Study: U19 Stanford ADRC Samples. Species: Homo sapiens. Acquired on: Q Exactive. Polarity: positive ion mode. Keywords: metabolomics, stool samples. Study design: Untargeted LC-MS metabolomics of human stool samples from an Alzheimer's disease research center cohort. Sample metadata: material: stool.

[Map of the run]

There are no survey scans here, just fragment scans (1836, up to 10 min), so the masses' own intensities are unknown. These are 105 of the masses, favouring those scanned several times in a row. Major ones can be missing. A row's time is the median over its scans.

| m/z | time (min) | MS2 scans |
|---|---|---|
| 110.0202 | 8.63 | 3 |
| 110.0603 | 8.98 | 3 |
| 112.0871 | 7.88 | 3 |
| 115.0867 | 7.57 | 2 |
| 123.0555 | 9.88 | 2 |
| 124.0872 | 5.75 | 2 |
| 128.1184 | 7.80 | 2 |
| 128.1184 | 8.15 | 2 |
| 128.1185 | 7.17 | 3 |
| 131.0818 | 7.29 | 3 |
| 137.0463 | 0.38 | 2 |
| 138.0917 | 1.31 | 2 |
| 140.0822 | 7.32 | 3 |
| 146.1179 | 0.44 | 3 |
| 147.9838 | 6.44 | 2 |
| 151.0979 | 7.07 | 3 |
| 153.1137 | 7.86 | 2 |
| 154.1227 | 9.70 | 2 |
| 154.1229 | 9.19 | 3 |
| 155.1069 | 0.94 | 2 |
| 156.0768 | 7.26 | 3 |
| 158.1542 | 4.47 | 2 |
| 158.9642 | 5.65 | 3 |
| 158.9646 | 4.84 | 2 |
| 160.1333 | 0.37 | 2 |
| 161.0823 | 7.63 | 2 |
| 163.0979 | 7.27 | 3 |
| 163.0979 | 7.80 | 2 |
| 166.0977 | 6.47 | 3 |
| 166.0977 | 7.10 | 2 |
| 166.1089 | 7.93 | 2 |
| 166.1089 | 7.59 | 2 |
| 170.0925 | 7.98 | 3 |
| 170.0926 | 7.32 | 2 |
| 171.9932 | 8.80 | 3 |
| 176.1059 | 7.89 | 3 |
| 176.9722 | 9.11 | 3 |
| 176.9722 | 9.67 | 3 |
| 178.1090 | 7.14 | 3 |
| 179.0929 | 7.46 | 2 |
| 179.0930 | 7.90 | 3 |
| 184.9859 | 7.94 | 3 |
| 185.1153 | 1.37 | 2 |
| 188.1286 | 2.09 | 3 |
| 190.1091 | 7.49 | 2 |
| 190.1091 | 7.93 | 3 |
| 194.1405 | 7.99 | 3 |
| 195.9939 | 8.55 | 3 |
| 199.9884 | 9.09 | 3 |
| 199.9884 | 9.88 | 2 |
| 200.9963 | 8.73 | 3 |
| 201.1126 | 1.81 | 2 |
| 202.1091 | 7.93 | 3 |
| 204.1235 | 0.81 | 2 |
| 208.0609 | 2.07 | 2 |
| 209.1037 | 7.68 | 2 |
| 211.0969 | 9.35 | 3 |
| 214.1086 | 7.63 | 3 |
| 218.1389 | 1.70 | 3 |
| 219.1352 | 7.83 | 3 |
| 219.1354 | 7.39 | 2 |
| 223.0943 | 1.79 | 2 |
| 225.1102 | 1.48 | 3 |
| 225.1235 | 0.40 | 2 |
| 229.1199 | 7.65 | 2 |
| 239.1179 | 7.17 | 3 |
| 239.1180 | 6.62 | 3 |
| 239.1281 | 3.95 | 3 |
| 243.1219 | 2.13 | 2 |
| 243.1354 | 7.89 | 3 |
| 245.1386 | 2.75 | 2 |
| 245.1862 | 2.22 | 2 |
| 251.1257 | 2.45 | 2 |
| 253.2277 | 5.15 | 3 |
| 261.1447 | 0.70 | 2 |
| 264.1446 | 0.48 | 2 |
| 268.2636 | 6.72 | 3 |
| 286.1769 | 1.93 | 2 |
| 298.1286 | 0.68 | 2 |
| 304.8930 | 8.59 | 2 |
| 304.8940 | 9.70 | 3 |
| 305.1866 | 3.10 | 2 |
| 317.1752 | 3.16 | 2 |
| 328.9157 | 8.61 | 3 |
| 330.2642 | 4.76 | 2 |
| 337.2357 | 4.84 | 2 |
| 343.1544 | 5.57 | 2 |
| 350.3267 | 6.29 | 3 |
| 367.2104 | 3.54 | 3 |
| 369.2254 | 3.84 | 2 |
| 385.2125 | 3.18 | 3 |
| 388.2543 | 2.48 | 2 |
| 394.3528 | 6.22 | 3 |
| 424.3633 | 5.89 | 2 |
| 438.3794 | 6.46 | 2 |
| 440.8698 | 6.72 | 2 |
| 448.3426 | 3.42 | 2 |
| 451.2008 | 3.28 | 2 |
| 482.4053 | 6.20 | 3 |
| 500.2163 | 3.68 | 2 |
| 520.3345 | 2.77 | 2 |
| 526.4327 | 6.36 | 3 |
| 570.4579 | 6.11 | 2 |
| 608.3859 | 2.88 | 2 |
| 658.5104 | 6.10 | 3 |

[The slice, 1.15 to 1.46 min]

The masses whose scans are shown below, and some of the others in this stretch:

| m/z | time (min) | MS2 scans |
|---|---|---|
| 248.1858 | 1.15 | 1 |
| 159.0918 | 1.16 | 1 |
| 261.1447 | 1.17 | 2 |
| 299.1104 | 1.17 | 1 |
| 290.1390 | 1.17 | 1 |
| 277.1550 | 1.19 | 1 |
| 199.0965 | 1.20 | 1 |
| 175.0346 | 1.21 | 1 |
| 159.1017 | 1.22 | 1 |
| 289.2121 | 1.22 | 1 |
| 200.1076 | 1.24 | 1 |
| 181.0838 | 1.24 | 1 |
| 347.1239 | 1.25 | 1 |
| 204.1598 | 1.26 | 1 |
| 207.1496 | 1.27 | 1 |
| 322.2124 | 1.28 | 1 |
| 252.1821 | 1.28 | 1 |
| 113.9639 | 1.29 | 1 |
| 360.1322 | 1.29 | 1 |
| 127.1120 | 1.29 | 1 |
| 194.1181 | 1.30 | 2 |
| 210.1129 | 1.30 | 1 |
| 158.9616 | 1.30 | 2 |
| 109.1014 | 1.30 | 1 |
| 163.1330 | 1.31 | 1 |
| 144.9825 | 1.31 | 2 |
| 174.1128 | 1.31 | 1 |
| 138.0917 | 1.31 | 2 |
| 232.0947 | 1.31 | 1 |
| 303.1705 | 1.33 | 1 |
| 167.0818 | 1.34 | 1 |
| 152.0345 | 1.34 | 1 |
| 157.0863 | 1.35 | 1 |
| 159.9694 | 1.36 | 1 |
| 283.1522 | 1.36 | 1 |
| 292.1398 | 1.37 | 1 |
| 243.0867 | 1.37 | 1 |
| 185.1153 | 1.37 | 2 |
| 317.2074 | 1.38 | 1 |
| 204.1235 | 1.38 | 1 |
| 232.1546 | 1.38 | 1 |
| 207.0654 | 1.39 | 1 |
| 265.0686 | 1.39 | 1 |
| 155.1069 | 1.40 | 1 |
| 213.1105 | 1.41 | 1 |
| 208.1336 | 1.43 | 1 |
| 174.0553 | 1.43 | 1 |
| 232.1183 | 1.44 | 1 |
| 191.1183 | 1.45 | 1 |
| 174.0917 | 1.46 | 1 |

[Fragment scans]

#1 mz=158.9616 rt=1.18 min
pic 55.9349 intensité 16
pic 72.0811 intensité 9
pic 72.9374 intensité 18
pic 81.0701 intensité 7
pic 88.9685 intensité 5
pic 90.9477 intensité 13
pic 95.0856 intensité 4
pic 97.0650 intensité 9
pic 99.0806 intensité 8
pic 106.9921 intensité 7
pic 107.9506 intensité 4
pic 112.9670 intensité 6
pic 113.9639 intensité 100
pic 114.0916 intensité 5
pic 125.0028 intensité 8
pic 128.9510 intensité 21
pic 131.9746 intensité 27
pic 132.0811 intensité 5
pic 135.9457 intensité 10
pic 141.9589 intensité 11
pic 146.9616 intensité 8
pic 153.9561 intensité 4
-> Reads as salt cluster ion. Confidence 0.80.

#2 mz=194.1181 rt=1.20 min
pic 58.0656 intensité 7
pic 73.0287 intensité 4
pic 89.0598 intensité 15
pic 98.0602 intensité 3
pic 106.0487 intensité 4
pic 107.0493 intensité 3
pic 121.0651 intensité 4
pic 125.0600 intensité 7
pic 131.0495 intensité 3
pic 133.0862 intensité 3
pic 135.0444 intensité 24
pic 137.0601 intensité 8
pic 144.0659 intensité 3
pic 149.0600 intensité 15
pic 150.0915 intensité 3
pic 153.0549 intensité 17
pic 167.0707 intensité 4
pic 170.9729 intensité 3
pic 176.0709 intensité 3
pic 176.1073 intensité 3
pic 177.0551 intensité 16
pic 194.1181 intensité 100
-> Assigned product ions: 149.0600 C9H9O2+, 137.0601 C8H9O2+, 135.0444 C8H7O2+, 125.0600 C7H9O2+, 121.0651 C8H9O+, 58.0656 C3H8N+. Ion C11H16NO2+, likely [M+H]+ of C11H15NO2; structure open. Confidence 0.82.

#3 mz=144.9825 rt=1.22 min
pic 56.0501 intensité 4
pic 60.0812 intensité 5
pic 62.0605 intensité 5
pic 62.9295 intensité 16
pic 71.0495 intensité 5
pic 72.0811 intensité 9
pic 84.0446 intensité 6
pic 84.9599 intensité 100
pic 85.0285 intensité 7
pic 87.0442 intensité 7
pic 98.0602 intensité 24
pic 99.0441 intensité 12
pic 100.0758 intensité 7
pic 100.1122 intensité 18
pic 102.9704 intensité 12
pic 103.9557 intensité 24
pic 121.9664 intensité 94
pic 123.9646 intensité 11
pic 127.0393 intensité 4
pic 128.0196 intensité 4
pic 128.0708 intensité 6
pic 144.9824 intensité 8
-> Reads as inorganic or metal-containing ion. This scan alone may not settle the call. Confidence 0.78.

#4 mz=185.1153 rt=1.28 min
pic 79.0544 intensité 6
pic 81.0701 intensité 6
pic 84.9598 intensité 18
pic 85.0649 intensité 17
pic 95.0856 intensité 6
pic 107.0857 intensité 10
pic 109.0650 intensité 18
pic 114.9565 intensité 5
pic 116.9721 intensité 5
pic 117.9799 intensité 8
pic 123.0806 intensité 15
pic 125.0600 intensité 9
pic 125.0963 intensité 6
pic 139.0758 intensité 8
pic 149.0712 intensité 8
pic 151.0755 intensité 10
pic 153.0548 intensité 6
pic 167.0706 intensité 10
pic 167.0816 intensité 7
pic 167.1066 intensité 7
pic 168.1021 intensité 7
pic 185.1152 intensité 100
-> Composition C8H18NaO3+; not identified further. Another ion of the same compound would help confirm this.

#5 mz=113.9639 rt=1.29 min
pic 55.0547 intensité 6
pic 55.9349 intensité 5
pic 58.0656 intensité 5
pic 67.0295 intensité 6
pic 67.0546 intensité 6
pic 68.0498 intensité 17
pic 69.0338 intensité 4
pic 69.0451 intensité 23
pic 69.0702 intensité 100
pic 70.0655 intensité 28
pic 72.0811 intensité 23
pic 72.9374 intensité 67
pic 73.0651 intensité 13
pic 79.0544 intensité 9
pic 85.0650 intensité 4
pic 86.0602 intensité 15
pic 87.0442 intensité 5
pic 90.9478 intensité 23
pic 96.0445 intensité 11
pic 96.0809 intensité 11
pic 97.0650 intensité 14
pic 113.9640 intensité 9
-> Probably not a sample metabolite as such: iron adduct ion, FeC2H4NO+. Confidence 0.97.

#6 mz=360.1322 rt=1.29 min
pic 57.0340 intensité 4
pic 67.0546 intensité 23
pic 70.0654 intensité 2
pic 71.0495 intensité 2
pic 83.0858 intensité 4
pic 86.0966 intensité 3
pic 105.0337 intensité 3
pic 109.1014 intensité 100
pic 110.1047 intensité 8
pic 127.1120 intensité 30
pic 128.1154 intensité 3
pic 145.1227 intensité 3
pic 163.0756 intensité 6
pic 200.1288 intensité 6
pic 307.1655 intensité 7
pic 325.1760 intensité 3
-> Ion C12H26NO9S+, likely [M+NH4]+ of C12H22O9S; structure open. Another ion of the same compound would help confirm this. Confidence 0.72.

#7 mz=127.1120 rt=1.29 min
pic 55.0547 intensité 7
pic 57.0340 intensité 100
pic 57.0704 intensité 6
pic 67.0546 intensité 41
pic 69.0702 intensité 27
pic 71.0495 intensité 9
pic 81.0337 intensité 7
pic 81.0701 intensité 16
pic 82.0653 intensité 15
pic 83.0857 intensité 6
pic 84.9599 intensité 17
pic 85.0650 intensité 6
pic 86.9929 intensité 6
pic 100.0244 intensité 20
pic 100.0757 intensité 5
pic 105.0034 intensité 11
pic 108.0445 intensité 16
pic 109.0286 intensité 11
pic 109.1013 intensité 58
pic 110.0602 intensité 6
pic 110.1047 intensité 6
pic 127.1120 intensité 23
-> Fragment formulas: 109.1013 C8H13+, 57.0340 C3H5O+. Ion C8H15O+, likely [M+H]+ of C8H14O; structure open. Confidence 0.75.
Chance of each structure for C8H14O [M+H]+: octenal, CCCCCC=CC=O: 0.08 | Oct-1-en-3-one, C=CC(=O)CCCCC: 0.05 | 2-ethyl-2-hexenal, CCCC=C(C=O)CC: 0.04 | other: 0.83

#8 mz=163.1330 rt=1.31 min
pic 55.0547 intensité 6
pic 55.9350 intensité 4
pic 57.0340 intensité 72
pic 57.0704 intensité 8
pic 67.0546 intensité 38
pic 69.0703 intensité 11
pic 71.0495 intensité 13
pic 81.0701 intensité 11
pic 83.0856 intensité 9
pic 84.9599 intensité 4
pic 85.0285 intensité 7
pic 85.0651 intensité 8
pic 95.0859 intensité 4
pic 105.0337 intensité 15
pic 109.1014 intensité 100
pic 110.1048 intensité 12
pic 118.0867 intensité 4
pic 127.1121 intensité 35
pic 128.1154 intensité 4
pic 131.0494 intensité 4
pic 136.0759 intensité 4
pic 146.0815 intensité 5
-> Assigned product ions: 127.1121 C8H15O+, 109.1014 C8H13+, 67.0546 C5H7+, 57.0340 C3H5O+. Ion C8H19O3+, likely [M+H]+ of C8H18O3; structure open. Confidence 0.98.

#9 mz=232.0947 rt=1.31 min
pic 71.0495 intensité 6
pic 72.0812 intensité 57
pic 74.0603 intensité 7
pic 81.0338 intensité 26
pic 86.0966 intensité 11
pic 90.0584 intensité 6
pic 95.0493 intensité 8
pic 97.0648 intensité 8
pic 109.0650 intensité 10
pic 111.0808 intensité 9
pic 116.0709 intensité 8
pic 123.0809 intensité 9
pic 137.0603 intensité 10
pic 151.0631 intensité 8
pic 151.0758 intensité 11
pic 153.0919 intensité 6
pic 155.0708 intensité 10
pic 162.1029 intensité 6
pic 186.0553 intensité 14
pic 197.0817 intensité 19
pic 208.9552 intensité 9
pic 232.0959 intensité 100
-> Fragment formulas: 81.0338 C5H5O+, 72.0812 C4H10N+. Ion C11H15NNaO3+, likely [M+Na]+ of C11H15NO3; structure open. Confidence 0.87.
Chance of each structure for C11H15NO3 [M+Na]+: p-Lactophenetide, CCOc1ccc(NC(=O)C(C)O)cc1: 0.24 | ethyl 4-acetyl-3,5-dimethyl-1H-pyrrole-2-carboxylate, CCOC(=O)c1[nH]c(C)c(C(C)=O)c1C: 0.04 | 2-(dimethylamino)ethyl 4-hydroxybenzoate, CN(C)CCOC(=O)c1ccc(O)cc1: 0.04 | other: 0.68

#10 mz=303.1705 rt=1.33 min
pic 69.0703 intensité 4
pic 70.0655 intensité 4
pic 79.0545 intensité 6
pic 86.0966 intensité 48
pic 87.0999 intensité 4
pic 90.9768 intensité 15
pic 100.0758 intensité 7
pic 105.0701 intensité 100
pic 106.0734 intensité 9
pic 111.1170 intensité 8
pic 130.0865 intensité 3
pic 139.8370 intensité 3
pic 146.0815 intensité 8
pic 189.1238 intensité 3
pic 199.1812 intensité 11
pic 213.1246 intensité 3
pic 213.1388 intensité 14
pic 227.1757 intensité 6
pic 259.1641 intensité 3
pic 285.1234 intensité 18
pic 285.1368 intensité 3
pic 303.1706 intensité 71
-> Best ion formula, uncertain: C17H23N2O3+. Confidence 0.51.

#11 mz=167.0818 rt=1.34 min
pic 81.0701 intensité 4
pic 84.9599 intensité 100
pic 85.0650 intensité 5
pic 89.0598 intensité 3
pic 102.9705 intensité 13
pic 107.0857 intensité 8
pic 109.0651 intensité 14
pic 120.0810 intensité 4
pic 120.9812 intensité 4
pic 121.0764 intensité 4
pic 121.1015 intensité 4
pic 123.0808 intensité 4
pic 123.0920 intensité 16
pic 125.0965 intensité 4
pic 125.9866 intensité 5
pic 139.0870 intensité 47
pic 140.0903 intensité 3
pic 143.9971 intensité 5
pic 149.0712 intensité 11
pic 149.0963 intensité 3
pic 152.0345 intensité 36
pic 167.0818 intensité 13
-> Peaks explained: 149.0712 C8H9N2O+, 139.0870 C7H11N2O+, 123.0920 C7H11N2+, 109.0651 C7H9O+. Ion C8H11N2O2+, likely [M+H]+ of C8H10N2O2; structure open. Some main peaks are unassigned, so the spectrum may be mixed.

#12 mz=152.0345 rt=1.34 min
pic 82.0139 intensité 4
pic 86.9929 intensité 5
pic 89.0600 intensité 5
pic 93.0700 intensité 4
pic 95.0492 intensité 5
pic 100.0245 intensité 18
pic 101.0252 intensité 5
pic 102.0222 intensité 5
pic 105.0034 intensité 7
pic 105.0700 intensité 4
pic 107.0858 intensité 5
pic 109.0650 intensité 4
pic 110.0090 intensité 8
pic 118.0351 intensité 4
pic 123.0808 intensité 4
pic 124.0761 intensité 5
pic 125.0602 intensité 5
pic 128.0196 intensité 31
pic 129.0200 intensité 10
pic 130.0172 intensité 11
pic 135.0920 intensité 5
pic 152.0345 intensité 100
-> By mass alone: 89.0600 C4H9O2+. Commonly read as 89.0600 (polyethylene glycol unit), though other structures fit.

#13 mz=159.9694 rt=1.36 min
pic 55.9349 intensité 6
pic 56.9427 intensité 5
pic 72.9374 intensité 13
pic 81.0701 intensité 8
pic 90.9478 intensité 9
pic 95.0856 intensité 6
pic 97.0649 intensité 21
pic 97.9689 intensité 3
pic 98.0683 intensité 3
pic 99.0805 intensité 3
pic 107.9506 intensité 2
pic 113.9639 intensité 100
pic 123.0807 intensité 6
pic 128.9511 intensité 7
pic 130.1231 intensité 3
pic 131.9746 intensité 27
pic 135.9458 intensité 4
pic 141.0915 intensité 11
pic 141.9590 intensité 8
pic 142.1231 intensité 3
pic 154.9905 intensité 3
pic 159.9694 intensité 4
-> Reads as inorganic or metal-containing ion. Confidence 0.80.

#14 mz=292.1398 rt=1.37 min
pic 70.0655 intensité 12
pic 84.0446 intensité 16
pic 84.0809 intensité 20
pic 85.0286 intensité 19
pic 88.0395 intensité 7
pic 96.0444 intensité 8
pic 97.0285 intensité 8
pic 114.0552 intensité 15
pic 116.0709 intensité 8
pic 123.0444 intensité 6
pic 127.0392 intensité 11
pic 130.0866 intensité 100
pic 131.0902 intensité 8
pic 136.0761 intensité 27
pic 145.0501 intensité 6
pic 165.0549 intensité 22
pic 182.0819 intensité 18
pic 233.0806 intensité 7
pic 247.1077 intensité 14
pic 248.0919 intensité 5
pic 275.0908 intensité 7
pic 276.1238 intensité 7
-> Best ion formula, uncertain: C12H22NO7+. Confidence 0.62.

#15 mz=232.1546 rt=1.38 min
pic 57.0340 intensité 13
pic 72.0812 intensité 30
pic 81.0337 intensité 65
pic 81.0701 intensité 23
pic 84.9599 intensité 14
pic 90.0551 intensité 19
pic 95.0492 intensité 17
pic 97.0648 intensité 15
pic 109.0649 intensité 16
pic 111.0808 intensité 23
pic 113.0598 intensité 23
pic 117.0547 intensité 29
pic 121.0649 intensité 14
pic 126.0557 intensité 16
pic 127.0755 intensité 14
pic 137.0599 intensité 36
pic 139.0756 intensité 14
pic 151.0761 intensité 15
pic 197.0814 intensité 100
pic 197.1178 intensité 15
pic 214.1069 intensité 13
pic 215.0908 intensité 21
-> Best ion formula, uncertain: C11H22NO4+. Confidence 0.85.

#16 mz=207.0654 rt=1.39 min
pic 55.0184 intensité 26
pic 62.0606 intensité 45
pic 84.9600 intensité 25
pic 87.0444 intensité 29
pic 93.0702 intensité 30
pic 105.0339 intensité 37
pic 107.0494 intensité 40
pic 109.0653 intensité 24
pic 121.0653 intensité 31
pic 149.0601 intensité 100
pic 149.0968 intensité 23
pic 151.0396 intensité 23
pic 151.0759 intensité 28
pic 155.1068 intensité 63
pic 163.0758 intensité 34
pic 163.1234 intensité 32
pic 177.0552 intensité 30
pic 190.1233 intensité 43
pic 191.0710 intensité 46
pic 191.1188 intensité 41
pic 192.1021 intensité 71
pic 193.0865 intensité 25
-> Assigned ions: 149.0601 C9H9O2+, 107.0494 C7H7O+. Composition C11H11O4+; not identified further.

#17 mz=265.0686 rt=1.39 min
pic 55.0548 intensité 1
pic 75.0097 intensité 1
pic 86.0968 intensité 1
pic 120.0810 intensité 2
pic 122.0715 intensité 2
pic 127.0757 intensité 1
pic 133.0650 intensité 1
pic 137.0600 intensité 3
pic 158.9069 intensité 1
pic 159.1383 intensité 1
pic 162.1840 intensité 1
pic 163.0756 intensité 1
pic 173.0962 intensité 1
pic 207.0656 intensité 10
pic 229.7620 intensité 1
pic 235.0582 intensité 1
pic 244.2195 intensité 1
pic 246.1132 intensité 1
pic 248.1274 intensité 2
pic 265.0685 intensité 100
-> Mass differences fit CH2O to 235.0582. By mass alone: 127.0757 C7H11O2+, 122.0715 C6H8N3+, 86.0968 C5H12N+, 55.0548 C4H7+.

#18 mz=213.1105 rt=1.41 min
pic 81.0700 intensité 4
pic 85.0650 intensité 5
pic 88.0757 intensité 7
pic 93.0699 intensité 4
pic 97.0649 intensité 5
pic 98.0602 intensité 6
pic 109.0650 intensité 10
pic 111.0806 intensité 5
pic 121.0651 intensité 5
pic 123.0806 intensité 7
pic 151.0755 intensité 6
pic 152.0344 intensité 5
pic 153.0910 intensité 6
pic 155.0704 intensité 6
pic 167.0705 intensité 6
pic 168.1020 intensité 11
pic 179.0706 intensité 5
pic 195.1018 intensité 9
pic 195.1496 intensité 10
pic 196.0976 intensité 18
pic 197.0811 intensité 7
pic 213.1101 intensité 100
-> By mass alone: 155.0704 C8H11O3+, 123.0806 C8H11O+, 109.0650 C7H9O+, 97.0649 C6H9O+, 88.0757 C4H10NO+.

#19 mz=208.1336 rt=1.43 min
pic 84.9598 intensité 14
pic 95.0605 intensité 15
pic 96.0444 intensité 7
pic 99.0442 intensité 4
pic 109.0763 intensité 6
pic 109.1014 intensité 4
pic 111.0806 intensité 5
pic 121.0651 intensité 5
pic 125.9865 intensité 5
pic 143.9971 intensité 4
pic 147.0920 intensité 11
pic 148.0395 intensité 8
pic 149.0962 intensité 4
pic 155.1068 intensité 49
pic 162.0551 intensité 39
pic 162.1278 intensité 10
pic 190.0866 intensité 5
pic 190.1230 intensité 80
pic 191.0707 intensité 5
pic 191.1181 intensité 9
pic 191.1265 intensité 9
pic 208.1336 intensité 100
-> Best ion formula, uncertain: C12H18NO2+. Confidence 0.82.

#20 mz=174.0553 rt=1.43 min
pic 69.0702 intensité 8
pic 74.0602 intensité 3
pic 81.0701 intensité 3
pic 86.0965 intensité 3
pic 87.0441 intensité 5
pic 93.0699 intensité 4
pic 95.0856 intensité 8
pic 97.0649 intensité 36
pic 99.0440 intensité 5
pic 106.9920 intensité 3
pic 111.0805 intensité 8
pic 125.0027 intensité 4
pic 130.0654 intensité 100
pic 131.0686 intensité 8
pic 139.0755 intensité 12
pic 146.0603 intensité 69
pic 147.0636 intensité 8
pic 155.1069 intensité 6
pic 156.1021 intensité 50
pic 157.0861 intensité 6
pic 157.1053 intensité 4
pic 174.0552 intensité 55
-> Fragments: 146.0603 C9H8NO+, 130.0654 C9H8N+. Ion C10H8NO2+, likely [M+H]+ of C10H7NO2; structure open. Confidence 0.89.
Chance of each structure for C10H7NO2 [M+H]+: 2-quinolinecarboxylic acid, O=C(O)c1ccc2ccccc2n1: 0.39 | other: 0.61

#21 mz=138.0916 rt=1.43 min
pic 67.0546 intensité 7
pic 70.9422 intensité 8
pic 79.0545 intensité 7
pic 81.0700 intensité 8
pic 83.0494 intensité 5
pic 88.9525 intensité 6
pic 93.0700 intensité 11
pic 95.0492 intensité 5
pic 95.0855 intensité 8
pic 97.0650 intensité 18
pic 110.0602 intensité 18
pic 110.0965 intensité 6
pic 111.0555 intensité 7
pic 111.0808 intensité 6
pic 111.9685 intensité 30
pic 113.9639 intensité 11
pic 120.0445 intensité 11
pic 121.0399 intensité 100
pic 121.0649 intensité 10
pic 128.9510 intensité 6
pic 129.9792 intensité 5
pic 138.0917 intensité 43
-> Assigned product ions: 121.0649 C8H9O+, 110.0602 C6H8NO+, 97.0650 C6H9O+, 93.0700 C7H9+. Best ion formula, uncertain: C8H12NO+. Some main peaks are unassigned, so the spectrum may be mixed.

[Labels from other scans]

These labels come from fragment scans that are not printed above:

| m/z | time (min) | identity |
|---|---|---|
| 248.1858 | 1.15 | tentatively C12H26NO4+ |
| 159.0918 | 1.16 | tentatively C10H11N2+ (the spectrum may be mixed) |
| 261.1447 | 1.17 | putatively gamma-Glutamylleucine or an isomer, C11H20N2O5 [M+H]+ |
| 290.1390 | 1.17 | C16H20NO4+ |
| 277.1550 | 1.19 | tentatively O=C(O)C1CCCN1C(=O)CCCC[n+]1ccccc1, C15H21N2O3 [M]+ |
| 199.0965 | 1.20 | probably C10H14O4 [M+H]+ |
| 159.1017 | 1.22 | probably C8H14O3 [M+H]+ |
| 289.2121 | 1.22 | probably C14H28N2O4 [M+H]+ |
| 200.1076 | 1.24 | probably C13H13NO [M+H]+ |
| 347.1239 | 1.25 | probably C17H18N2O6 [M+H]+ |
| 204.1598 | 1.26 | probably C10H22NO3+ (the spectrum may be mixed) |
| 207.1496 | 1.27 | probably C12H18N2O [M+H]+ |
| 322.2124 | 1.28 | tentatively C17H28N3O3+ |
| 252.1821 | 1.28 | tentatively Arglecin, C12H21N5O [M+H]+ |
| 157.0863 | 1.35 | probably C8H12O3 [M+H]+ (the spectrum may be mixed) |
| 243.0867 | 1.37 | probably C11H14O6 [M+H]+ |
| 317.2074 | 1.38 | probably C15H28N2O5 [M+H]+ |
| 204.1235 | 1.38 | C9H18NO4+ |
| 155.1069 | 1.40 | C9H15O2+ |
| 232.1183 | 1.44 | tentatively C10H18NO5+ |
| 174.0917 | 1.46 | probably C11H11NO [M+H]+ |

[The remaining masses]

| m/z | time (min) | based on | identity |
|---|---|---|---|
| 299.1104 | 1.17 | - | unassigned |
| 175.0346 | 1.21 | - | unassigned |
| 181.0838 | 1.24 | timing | probably [M+Na]+ of the molecule that gives 159.1017 (C8H14O3) |
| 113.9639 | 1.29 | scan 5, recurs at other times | probably an iron adduct ion (perhaps background, or a peak's tail) |
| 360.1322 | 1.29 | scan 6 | probably C12H22O9S [M+NH4]+ |
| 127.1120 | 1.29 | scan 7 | probably C8H14O [M+H]+ |
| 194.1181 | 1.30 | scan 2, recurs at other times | probably C11H15NO2 [M+H]+ (perhaps background, or a peak's tail) |
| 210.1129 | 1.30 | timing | probably [M+H]+ of the molecule that gives 232.0947 (C11H15NO3) |
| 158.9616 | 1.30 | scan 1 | probably a salt cluster ion |
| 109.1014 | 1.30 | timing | probably [M+H-H2O]+ of the molecule that gives 127.1120 (C8H14O) |
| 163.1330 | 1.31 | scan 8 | probably C8H18O3 [M+H]+ |
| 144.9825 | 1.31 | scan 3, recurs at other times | probably an inorganic or metal-containing ion (perhaps background, or a peak's tail) |
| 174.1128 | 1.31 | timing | probably [M+NH4]+ of the molecule that gives 157.0863 (C8H12O3) |
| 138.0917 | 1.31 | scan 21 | tentatively C8H12NO+ (the spectrum may be mixed) |
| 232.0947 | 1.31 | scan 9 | probably C11H15NO3 [M+Na]+ |
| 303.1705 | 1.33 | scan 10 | tentatively C17H23N2O3+ |
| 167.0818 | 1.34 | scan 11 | probably C8H10N2O2 [M+H]+ (the spectrum may be mixed) |
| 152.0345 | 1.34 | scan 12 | unassigned |
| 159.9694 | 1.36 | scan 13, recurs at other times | probably an inorganic or metal-containing ion (perhaps background, or a peak's tail) |
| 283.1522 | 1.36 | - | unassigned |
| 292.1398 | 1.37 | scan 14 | tentatively C12H22NO7+ |
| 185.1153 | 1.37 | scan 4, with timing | probably [M+Na]+ of the molecule that gives 163.1330 (C8H18O3) |
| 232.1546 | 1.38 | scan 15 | tentatively C11H22NO4+ |
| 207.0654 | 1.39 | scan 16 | probably C11H11O4+ |
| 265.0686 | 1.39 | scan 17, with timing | probably [M+Na]+ of the molecule that gives 243.0867 (C11H14O6) |
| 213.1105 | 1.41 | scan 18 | unassigned |
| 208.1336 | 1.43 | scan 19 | tentatively C12H18NO2+ |
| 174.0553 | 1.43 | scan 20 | probably C10H7NO2 [M+H]+ |
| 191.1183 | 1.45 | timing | probably [M+NH4]+ of the molecule that gives 174.0917 (C11H11NO) |

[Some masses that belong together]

- At 1.22 min, 2 masses probably come from one molecule, C8H14O3: 159.1017 [M+H]+ and 181.0838 [M+Na]+.
- At 1.29 min, 2 masses probably come from one molecule, C8H14O: 127.1120 [M+H]+ and 109.1014 [M+H-H2O]+.
- At 1.31 min, 2 masses probably come from one molecule, C8H18O3: 163.1330 [M+H]+ and 185.1153 [M+Na]+.
- At 1.31 min, 2 masses probably come from one molecule, C11H15NO3: 232.0947 [M+Na]+ and 210.1129 [M+H]+.
- At 1.35 min, 2 masses probably come from one molecule, C8H12O3: 157.0863 [M+H]+ and 174.1128 [M+NH4]+.
- At 1.37 min, 2 masses probably come from one molecule, C11H14O6: 243.0867 [M+H]+ and 265.0686 [M+Na]+.
- At 1.46 min, 2 masses probably come from one molecule, C11H11NO: 174.0917 [M+H]+ and 191.1183 [M+NH4]+.